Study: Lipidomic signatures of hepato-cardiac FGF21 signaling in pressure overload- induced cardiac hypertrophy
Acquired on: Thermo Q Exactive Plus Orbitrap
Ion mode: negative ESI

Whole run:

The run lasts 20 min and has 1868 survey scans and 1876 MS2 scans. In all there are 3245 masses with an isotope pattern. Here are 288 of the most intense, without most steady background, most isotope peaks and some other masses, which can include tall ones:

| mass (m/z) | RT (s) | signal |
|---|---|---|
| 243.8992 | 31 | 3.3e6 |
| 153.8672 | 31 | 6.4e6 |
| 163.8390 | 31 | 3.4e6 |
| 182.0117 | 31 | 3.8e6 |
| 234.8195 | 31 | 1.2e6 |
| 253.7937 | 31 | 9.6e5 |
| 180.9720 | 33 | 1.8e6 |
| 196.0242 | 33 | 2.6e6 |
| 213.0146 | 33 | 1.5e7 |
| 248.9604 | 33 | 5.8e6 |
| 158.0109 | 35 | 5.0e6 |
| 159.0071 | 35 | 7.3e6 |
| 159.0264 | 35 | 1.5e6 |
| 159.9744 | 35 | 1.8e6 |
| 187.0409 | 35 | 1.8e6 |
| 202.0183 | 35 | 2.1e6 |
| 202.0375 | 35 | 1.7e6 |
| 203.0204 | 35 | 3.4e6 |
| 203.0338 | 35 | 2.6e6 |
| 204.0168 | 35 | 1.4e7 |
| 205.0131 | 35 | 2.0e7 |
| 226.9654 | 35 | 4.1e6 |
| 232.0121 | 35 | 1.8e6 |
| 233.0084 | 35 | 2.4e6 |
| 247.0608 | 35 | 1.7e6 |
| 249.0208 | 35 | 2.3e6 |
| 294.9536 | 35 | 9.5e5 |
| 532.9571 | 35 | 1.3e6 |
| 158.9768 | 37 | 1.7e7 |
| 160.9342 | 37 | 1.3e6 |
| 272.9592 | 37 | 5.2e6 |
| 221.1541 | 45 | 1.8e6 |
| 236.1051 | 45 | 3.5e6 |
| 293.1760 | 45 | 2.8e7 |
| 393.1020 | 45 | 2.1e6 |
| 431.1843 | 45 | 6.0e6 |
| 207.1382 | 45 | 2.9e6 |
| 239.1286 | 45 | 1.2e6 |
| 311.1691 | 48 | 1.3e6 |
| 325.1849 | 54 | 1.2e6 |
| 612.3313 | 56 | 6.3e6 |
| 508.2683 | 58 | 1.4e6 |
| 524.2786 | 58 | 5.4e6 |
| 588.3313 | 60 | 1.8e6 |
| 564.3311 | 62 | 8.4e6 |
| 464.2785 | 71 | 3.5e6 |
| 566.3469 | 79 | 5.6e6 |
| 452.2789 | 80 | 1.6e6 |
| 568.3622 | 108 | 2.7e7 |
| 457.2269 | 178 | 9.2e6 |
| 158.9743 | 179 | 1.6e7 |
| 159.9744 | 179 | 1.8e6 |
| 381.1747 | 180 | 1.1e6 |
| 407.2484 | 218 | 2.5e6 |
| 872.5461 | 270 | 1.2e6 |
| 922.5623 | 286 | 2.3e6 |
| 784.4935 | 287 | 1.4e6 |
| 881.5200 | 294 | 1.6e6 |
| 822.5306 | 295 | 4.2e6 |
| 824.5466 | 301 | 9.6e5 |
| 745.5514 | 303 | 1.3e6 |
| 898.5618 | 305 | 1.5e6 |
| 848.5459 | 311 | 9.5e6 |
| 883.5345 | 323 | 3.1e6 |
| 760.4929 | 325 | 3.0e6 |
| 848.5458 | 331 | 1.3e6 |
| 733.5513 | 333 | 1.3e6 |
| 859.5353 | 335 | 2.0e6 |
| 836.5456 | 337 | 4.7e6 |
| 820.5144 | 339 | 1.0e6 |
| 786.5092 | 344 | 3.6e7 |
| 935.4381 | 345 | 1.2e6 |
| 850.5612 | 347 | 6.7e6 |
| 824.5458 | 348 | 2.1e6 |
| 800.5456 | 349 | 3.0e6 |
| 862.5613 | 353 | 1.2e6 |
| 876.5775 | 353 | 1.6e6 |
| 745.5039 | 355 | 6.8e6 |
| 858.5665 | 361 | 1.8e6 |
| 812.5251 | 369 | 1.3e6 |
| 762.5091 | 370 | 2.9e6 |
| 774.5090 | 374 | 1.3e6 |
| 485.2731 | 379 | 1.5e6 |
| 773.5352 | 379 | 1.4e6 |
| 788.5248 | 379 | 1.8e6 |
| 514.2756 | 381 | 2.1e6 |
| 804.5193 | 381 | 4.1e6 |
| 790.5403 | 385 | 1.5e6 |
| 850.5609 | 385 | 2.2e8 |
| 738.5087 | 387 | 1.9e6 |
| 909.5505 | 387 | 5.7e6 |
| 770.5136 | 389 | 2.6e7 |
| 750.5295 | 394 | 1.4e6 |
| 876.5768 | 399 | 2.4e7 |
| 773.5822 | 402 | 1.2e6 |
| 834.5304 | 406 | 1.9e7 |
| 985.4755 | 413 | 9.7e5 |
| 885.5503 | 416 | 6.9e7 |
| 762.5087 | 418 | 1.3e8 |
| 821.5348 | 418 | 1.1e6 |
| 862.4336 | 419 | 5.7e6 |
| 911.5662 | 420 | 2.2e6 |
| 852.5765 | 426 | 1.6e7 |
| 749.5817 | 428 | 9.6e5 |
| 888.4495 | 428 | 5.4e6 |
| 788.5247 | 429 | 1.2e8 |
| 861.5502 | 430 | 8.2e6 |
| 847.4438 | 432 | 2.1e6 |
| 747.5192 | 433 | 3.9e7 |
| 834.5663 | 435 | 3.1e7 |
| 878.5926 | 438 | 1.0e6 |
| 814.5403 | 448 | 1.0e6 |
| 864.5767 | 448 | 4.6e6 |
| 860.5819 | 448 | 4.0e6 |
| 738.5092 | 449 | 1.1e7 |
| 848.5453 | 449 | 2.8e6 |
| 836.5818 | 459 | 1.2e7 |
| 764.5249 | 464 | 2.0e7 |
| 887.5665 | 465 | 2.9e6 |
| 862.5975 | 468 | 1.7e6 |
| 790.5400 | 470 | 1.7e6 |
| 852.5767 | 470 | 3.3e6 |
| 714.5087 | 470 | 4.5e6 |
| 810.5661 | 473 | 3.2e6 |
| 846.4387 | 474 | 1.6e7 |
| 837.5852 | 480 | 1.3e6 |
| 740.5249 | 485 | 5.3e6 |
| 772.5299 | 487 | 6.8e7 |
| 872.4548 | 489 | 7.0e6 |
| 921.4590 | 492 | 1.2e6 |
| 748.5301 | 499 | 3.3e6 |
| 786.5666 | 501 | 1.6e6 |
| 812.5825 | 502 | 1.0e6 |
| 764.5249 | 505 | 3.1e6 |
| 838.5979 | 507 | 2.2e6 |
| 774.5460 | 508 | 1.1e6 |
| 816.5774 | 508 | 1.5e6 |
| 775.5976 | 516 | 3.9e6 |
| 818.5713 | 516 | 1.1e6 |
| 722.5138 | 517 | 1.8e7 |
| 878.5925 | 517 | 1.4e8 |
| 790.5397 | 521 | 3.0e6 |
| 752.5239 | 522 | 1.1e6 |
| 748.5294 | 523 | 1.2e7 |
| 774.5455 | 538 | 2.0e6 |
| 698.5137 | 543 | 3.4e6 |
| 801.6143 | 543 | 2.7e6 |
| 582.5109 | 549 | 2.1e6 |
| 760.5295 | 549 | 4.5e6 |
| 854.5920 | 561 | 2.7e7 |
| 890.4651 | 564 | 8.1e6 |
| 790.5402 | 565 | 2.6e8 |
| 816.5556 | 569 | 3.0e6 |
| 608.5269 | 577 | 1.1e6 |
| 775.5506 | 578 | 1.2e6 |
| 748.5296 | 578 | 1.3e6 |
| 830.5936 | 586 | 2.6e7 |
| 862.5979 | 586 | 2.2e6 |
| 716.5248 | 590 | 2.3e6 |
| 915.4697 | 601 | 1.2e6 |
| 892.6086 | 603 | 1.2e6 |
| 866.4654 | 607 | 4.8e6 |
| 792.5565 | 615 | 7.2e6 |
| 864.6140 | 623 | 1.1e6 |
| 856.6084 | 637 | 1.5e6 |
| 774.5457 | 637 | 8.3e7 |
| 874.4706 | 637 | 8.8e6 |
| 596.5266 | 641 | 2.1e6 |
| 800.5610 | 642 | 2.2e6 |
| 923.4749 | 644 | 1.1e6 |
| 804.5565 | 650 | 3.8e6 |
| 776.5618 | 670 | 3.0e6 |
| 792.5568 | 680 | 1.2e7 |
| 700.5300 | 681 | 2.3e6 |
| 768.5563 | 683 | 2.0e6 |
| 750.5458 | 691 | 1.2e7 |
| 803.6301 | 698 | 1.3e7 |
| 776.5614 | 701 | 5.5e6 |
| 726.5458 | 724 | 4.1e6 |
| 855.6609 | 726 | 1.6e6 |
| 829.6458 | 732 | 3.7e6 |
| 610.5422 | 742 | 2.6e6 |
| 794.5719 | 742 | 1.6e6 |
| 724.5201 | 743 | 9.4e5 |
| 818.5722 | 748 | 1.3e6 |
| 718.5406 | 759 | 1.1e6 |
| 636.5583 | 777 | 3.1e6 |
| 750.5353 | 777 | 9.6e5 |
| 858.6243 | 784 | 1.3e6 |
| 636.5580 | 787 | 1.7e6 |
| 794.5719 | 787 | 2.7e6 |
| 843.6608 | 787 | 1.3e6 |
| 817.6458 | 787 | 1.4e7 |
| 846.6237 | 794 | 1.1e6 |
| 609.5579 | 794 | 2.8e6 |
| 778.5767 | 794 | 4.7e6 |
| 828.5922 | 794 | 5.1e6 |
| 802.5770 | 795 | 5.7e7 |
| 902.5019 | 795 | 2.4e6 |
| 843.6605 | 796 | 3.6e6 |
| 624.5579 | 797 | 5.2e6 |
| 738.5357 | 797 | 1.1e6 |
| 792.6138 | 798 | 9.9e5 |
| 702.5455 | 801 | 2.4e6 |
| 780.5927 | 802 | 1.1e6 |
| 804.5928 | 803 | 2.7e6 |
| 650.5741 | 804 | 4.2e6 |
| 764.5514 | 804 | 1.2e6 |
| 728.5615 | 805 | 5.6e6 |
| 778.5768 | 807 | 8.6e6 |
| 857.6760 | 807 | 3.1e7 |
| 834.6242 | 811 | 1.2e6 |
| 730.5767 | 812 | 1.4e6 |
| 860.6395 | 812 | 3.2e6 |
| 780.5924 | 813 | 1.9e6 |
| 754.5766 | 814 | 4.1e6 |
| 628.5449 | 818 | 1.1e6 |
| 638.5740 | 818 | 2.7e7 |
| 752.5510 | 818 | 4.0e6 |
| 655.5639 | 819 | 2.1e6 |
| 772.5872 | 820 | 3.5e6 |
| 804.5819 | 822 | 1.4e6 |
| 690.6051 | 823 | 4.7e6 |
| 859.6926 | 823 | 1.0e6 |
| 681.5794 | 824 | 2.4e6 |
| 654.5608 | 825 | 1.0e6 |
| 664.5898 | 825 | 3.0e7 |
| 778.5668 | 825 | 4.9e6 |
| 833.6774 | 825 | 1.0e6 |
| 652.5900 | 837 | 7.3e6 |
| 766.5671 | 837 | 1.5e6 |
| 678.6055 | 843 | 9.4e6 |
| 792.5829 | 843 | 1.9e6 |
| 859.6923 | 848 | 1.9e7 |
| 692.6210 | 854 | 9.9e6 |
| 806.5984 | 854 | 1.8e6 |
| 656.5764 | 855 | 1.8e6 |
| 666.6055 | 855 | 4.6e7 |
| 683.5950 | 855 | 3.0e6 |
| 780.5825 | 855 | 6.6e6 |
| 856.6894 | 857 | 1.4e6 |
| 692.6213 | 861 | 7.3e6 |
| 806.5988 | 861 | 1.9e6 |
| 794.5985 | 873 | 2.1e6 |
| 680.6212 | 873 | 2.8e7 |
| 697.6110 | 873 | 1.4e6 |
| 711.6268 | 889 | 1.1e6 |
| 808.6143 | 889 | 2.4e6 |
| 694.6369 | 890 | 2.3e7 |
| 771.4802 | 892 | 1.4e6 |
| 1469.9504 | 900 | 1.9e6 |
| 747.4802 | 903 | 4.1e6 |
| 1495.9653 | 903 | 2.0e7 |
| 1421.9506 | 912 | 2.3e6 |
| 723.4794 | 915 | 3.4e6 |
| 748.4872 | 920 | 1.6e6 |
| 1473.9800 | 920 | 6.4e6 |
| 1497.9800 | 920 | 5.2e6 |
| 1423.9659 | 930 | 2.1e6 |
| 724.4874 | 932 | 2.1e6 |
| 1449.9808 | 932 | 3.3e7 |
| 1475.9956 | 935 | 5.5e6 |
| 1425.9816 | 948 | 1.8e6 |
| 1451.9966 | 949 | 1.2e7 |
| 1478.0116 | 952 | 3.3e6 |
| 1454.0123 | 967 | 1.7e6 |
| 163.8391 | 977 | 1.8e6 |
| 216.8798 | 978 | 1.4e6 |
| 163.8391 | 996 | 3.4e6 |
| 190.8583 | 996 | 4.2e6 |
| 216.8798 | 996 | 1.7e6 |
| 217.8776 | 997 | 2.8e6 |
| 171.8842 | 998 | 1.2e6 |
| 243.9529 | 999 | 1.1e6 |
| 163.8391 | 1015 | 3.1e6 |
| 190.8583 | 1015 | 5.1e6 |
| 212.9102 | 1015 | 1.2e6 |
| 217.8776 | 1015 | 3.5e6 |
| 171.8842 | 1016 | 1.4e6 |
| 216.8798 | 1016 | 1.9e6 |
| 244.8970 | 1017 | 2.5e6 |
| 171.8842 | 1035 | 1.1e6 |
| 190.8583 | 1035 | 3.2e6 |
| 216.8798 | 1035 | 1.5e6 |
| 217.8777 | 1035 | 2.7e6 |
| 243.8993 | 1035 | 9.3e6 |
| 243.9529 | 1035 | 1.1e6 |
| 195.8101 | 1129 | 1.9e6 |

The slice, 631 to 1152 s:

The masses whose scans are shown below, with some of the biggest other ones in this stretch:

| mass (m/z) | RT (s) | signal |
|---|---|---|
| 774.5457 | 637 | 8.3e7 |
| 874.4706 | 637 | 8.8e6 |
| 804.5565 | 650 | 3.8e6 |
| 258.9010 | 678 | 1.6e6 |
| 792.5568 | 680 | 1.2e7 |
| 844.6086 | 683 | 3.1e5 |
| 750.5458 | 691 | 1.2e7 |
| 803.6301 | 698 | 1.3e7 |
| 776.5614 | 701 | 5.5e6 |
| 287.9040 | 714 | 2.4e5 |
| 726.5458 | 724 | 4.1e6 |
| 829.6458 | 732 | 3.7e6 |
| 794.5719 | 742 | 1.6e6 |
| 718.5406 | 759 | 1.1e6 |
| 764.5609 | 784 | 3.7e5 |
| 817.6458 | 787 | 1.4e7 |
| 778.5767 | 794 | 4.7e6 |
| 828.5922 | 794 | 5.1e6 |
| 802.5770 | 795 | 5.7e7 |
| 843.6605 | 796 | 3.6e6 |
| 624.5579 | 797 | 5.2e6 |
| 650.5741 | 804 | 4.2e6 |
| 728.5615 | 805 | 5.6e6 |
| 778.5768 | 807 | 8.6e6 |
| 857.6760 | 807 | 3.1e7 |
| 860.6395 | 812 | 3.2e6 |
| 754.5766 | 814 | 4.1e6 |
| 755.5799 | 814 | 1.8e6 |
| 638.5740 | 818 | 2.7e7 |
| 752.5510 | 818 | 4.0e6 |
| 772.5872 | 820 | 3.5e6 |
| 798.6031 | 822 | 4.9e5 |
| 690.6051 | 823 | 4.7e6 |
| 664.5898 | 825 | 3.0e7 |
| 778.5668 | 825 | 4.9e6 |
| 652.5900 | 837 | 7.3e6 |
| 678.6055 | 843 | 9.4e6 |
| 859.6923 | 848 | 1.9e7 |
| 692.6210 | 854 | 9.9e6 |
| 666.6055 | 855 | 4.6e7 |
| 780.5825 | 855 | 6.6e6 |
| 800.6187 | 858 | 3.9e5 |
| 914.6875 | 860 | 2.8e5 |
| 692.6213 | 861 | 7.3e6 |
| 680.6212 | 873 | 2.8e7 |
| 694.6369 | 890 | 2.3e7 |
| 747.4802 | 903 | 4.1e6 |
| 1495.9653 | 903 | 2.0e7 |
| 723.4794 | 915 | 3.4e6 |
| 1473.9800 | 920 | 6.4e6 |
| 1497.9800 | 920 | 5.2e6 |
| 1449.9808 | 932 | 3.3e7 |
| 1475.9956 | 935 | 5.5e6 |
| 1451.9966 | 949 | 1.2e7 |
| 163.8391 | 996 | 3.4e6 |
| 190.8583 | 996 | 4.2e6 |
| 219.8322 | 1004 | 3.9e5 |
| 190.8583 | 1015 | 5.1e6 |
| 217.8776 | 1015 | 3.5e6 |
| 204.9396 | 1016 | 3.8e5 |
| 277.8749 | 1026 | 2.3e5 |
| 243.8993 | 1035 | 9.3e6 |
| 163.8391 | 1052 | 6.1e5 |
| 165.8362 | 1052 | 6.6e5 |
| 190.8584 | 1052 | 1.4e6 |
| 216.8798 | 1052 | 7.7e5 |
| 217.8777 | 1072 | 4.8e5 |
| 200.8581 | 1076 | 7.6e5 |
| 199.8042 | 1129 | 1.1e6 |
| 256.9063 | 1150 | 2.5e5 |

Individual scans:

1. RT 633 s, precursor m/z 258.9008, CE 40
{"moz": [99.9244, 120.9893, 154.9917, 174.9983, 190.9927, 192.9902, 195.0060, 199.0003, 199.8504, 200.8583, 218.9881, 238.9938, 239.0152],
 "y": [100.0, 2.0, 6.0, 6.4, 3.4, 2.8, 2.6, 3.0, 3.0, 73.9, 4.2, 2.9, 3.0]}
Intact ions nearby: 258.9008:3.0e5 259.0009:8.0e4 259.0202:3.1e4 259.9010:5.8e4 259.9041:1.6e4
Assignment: Likely inorganic or metal-containing ion.

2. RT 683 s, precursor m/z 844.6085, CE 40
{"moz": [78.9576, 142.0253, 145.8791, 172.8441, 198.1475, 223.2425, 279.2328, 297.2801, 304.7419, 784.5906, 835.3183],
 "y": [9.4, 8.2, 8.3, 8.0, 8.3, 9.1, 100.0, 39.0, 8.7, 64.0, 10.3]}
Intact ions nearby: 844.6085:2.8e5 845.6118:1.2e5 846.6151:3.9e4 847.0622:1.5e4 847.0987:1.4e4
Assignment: Ion C46H87NO10P-, likely [M+HCOO]- of C45H86NO8P; structure open. Class: Glycerophospholipids.
Assigned peaks: 223.2425 C16H31-; 279.2328 C18H31O2-; 297.2801 C19H37O2-

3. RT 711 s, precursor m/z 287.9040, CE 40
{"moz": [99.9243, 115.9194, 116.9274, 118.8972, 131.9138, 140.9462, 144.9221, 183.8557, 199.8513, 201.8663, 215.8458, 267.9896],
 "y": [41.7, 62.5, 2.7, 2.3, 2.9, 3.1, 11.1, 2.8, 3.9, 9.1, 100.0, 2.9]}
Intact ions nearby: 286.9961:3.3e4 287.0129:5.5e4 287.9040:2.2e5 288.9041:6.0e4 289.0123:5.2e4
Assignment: Likely inorganic or metal-containing ion.

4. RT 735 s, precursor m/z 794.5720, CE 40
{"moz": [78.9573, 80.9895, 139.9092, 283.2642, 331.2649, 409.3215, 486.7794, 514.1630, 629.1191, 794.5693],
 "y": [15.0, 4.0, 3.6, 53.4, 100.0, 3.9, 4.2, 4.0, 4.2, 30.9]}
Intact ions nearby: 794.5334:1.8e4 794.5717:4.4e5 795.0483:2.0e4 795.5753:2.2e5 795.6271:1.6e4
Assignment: Ion C45H81NO8P-, likely [M-H]- of C45H82NO8P; structure open. Class: Glycerophospholipids.
Assigned peaks: 283.2642 C18H35O2-; 331.2649 C22H35O2-; 794.5693 precursor

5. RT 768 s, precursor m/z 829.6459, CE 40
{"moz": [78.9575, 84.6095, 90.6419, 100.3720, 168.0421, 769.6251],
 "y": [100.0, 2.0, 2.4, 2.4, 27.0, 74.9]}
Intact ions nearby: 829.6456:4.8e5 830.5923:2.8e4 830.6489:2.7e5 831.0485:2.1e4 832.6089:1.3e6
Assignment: Ion formula C46H90N2O8P-; adduct and structure open.

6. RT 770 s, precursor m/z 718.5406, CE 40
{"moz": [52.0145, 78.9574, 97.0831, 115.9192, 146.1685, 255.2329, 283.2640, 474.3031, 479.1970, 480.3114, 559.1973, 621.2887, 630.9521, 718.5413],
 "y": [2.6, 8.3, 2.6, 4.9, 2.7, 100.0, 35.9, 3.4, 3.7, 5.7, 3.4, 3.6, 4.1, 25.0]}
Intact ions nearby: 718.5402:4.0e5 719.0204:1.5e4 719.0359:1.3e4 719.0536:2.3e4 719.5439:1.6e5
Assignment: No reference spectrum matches. Tentative formulas, best first: C39H77NO8P-, score 0.86. Under C39H77NO8P-: fragment formulas: 283.2640 C18H35O2-, 255.2329 C16H31O2-.

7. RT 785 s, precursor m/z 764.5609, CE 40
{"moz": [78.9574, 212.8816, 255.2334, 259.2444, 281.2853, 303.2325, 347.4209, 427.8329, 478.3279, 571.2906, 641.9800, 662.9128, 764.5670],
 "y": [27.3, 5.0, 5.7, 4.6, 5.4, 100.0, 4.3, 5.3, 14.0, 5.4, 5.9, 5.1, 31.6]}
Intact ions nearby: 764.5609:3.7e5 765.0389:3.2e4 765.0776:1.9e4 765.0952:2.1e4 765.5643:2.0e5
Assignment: Ion C44H79NO7P-, likely [M-H]- of C44H80NO7P; structure open. Class: Glycerophospholipids.
Assigned peaks: 255.2334 C16H31O2-; 281.2853 C19H37O-; 303.2325 C20H31O2-; 764.5670 precursor

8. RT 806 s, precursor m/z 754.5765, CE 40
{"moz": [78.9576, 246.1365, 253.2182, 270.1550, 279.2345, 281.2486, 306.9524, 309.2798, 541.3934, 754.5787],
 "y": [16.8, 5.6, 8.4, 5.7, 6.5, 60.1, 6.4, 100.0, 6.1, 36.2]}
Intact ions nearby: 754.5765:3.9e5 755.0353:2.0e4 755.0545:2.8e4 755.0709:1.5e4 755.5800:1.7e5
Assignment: Ion C43H81NO7P-, likely [M-H]- of C43H82NO7P; structure open. Class: Glycerophospholipids.
Assigned peaks: 281.2486 C18H33O2-; 309.2798 C20H37O2-; 754.5787 precursor

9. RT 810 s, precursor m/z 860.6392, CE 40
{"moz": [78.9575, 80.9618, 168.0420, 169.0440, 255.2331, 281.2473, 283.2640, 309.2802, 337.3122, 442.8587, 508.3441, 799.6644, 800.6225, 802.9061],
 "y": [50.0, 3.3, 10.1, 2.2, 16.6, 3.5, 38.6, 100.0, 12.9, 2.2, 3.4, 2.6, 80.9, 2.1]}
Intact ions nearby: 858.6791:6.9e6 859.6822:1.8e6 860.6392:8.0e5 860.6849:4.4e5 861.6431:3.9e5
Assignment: Ion C47H91NO10P-, likely [M+HCOO]- of C46H90NO8P; structure open. Class: Glycerophospholipids.
Assigned peaks: 168.0420 C4H11NO4P-; 255.2331 C16H31O2-; 283.2640 C18H35O2-; 309.2802 C20H37O2-

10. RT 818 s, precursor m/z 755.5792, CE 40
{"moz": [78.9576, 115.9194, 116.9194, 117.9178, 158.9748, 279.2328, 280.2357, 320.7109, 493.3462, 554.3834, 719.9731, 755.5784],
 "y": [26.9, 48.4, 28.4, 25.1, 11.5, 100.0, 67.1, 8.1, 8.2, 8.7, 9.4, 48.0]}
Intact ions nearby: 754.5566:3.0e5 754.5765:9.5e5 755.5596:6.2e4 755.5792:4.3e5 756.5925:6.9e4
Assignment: Ion formula C43H81NO7P-; adduct and structure open. The selected precursor is its M+1 isotope peak.

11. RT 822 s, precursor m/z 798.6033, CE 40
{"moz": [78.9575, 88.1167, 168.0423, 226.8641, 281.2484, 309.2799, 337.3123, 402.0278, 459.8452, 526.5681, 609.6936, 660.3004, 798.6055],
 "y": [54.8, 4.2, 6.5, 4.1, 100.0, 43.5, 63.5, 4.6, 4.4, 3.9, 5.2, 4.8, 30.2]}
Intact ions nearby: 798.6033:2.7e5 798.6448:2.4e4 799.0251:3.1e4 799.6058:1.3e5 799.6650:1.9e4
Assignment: Ion C45H85NO8P-, likely [M-H]- of C45H86NO8P; structure open. Class: Glycerophospholipids.
Assigned peaks: 168.0423 C4H11NO4P-; 281.2484 C18H33O2-; 309.2799 C20H37O2-; 798.6055 precursor

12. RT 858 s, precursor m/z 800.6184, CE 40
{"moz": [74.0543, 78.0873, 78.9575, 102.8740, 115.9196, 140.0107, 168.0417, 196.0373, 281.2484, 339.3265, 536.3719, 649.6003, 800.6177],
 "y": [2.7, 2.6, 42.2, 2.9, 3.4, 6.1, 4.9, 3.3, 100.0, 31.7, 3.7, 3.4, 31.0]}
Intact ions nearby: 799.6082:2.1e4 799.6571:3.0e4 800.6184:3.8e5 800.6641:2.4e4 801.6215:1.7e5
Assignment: [M-H]- of PE 18:1_22:0, C45H88NO8P (rule-based lipid annotation). Chain lengths come from the fragments; sn-positions and double-bond positions are open.
Assigned peaks: 140.0107 C2H7NO4P-; 281.2484 C18H33O2-; 339.3265 C22H43O2-; 800.6177 precursor

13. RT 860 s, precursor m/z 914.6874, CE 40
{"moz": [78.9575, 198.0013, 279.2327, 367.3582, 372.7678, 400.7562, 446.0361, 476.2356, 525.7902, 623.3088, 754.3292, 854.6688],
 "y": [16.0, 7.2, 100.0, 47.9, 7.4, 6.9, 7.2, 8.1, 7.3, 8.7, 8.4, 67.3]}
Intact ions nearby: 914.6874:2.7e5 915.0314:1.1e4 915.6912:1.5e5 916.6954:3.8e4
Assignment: Ion C51H97NO10P-, likely [M+HCOO]- of C50H96NO8P; structure open. Class: Glycerophospholipids.
Assigned peaks: 279.2327 C18H31O2-; 367.3582 C24H47O2-

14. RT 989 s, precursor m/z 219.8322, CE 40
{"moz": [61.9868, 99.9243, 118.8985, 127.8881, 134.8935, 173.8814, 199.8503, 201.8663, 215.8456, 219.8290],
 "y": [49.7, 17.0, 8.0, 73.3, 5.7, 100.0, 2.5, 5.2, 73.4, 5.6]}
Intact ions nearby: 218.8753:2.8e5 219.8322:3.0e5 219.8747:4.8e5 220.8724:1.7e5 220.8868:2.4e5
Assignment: Likely inorganic or metal-containing ion. The spectrum may be mixed.

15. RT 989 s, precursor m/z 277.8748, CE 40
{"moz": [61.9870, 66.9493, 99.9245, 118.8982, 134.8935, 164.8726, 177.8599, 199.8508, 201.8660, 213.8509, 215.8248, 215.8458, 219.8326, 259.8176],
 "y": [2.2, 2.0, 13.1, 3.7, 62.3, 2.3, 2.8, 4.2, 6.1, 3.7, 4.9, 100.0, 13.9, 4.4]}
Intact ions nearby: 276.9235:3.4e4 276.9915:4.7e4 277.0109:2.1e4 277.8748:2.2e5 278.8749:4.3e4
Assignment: Likely inorganic or metal-containing ion.

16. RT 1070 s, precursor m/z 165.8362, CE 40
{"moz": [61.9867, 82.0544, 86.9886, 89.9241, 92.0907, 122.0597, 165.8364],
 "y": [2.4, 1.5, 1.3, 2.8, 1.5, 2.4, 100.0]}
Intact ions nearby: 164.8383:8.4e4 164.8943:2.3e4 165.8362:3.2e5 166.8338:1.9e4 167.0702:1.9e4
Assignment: Likely inorganic or metal-containing ion. This scan alone may not settle the call.

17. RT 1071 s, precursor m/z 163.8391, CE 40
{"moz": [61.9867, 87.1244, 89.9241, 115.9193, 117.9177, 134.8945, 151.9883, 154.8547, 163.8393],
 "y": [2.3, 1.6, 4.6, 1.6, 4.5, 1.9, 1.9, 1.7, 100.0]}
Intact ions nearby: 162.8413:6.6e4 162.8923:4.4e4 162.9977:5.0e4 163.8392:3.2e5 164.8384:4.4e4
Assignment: Likely inorganic or metal-containing ion.

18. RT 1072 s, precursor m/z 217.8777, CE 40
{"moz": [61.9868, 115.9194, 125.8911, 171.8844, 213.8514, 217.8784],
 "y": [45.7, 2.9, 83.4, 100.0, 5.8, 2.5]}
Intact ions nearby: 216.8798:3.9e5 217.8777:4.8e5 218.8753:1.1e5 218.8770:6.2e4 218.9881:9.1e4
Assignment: Likely inorganic or metal-containing ion.

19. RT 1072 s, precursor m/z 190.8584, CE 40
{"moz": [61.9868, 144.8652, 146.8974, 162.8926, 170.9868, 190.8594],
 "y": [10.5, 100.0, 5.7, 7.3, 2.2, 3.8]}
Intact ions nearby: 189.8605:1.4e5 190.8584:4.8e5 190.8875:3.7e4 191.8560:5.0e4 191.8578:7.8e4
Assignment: Likely inorganic or metal-containing ion.

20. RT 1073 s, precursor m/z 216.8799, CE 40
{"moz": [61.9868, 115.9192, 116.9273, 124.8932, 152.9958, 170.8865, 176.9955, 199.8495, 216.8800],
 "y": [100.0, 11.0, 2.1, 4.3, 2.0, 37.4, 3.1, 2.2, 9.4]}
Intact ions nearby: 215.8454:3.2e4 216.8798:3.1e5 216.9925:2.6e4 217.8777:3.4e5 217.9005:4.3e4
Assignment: Likely inorganic or metal-containing ion.

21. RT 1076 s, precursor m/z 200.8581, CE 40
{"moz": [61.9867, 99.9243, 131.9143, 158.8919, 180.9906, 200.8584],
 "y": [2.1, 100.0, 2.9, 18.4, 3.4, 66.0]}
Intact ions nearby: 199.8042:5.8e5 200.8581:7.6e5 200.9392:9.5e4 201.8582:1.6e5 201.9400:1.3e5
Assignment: Likely inorganic or metal-containing ion.

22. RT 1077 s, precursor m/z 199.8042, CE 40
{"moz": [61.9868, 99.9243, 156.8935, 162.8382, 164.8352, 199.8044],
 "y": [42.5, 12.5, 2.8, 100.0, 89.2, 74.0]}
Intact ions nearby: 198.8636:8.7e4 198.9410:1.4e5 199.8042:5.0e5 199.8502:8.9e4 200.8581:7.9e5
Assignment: Likely inorganic or metal-containing ion. This scan alone may not settle the call.

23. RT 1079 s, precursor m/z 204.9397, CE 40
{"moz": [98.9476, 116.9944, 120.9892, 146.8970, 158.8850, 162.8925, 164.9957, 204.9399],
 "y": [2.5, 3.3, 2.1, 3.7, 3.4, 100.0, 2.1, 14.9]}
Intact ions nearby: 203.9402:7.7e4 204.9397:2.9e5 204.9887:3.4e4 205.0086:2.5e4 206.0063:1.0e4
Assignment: Likely inorganic or metal-containing ion.

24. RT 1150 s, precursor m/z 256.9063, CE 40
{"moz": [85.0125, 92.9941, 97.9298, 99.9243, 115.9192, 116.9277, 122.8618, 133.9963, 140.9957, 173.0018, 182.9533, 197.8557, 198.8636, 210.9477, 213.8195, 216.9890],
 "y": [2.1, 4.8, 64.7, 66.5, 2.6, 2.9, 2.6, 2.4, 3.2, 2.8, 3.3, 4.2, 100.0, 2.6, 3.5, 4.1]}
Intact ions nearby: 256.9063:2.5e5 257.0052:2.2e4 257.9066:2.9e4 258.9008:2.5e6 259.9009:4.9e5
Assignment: Likely inorganic or metal-containing ion.

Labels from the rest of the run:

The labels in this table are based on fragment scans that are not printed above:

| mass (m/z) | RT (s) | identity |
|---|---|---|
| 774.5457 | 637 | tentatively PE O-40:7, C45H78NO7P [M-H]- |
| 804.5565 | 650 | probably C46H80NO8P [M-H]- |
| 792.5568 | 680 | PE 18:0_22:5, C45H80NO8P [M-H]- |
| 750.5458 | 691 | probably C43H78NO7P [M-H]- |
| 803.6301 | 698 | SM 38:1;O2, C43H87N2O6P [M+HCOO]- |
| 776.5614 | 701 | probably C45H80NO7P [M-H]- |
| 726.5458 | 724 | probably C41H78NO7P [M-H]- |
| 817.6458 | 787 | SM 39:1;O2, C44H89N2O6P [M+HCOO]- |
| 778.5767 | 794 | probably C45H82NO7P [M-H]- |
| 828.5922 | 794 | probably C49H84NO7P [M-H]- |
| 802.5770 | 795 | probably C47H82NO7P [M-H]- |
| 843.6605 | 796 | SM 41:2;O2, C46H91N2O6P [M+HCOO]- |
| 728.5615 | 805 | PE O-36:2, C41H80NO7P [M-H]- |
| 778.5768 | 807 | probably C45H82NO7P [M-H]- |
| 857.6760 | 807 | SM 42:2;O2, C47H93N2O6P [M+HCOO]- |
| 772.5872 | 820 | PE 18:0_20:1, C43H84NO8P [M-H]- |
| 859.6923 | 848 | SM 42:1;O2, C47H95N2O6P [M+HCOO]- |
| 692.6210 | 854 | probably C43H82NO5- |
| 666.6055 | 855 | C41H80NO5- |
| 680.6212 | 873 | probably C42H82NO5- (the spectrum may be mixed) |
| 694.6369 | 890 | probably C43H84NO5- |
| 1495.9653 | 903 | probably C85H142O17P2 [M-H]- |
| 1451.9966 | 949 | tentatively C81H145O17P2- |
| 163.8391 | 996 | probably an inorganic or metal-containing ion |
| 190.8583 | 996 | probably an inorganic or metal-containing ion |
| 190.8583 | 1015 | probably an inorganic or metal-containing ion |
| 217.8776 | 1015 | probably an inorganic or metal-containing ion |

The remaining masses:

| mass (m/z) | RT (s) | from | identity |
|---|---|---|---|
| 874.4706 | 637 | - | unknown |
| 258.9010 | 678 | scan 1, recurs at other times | probably an inorganic or metal-containing ion (perhaps background, or a peak's tail) |
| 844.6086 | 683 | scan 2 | probably C45H86NO8P [M+HCOO]- |
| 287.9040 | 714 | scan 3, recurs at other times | probably an inorganic or metal-containing ion (perhaps background, or a peak's tail) |
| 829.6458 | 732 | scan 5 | probably C46H90N2O8P- |
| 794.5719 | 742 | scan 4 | probably C45H82NO8P [M-H]- |
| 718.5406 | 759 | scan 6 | unknown |
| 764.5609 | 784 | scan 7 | probably C44H80NO7P [M-H]- |
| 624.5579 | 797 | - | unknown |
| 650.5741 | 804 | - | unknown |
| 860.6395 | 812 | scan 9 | probably C46H90NO8P [M+HCOO]- |
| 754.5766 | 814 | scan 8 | probably C43H82NO7P [M-H]- |
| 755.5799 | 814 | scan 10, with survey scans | probably an isotope peak of 754.5766 |
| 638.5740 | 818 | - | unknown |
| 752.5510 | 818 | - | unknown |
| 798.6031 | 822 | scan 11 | probably C45H86NO8P [M-H]- |
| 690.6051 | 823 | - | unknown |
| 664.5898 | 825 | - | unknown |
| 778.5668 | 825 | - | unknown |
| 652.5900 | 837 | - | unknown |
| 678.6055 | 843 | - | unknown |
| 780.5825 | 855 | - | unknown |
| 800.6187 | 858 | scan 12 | PE 18:1_22:0, C45H88NO8P [M-H]- |
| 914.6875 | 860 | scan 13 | probably C50H96NO8P [M+HCOO]- |
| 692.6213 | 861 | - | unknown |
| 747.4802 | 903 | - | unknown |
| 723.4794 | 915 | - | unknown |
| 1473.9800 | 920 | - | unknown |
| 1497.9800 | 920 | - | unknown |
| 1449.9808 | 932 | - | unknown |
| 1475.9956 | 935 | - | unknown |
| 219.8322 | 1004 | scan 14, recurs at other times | probably an inorganic or metal-containing ion (perhaps background, or a peak's tail) |
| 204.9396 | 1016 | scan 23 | probably an inorganic or metal-containing ion |
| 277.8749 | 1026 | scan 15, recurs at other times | probably an inorganic or metal-containing ion (perhaps background, or a peak's tail) |
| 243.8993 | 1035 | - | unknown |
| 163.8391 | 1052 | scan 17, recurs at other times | probably an inorganic or metal-containing ion (perhaps background, or a peak's tail) |
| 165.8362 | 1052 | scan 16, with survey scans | probably an isotope peak of 163.8391 |
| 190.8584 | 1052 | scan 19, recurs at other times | probably an inorganic or metal-containing ion (perhaps background, or a peak's tail) |
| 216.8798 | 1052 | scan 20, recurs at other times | probably an inorganic or metal-containing ion (perhaps background, or a peak's tail) |
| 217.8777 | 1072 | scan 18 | probably an inorganic or metal-containing ion |
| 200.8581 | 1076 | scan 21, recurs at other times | probably an inorganic or metal-containing ion (perhaps background, or a peak's tail) |
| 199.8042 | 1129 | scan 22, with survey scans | probably an isotope peak of 197.8072 |
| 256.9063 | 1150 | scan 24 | probably an inorganic or metal-containing ion |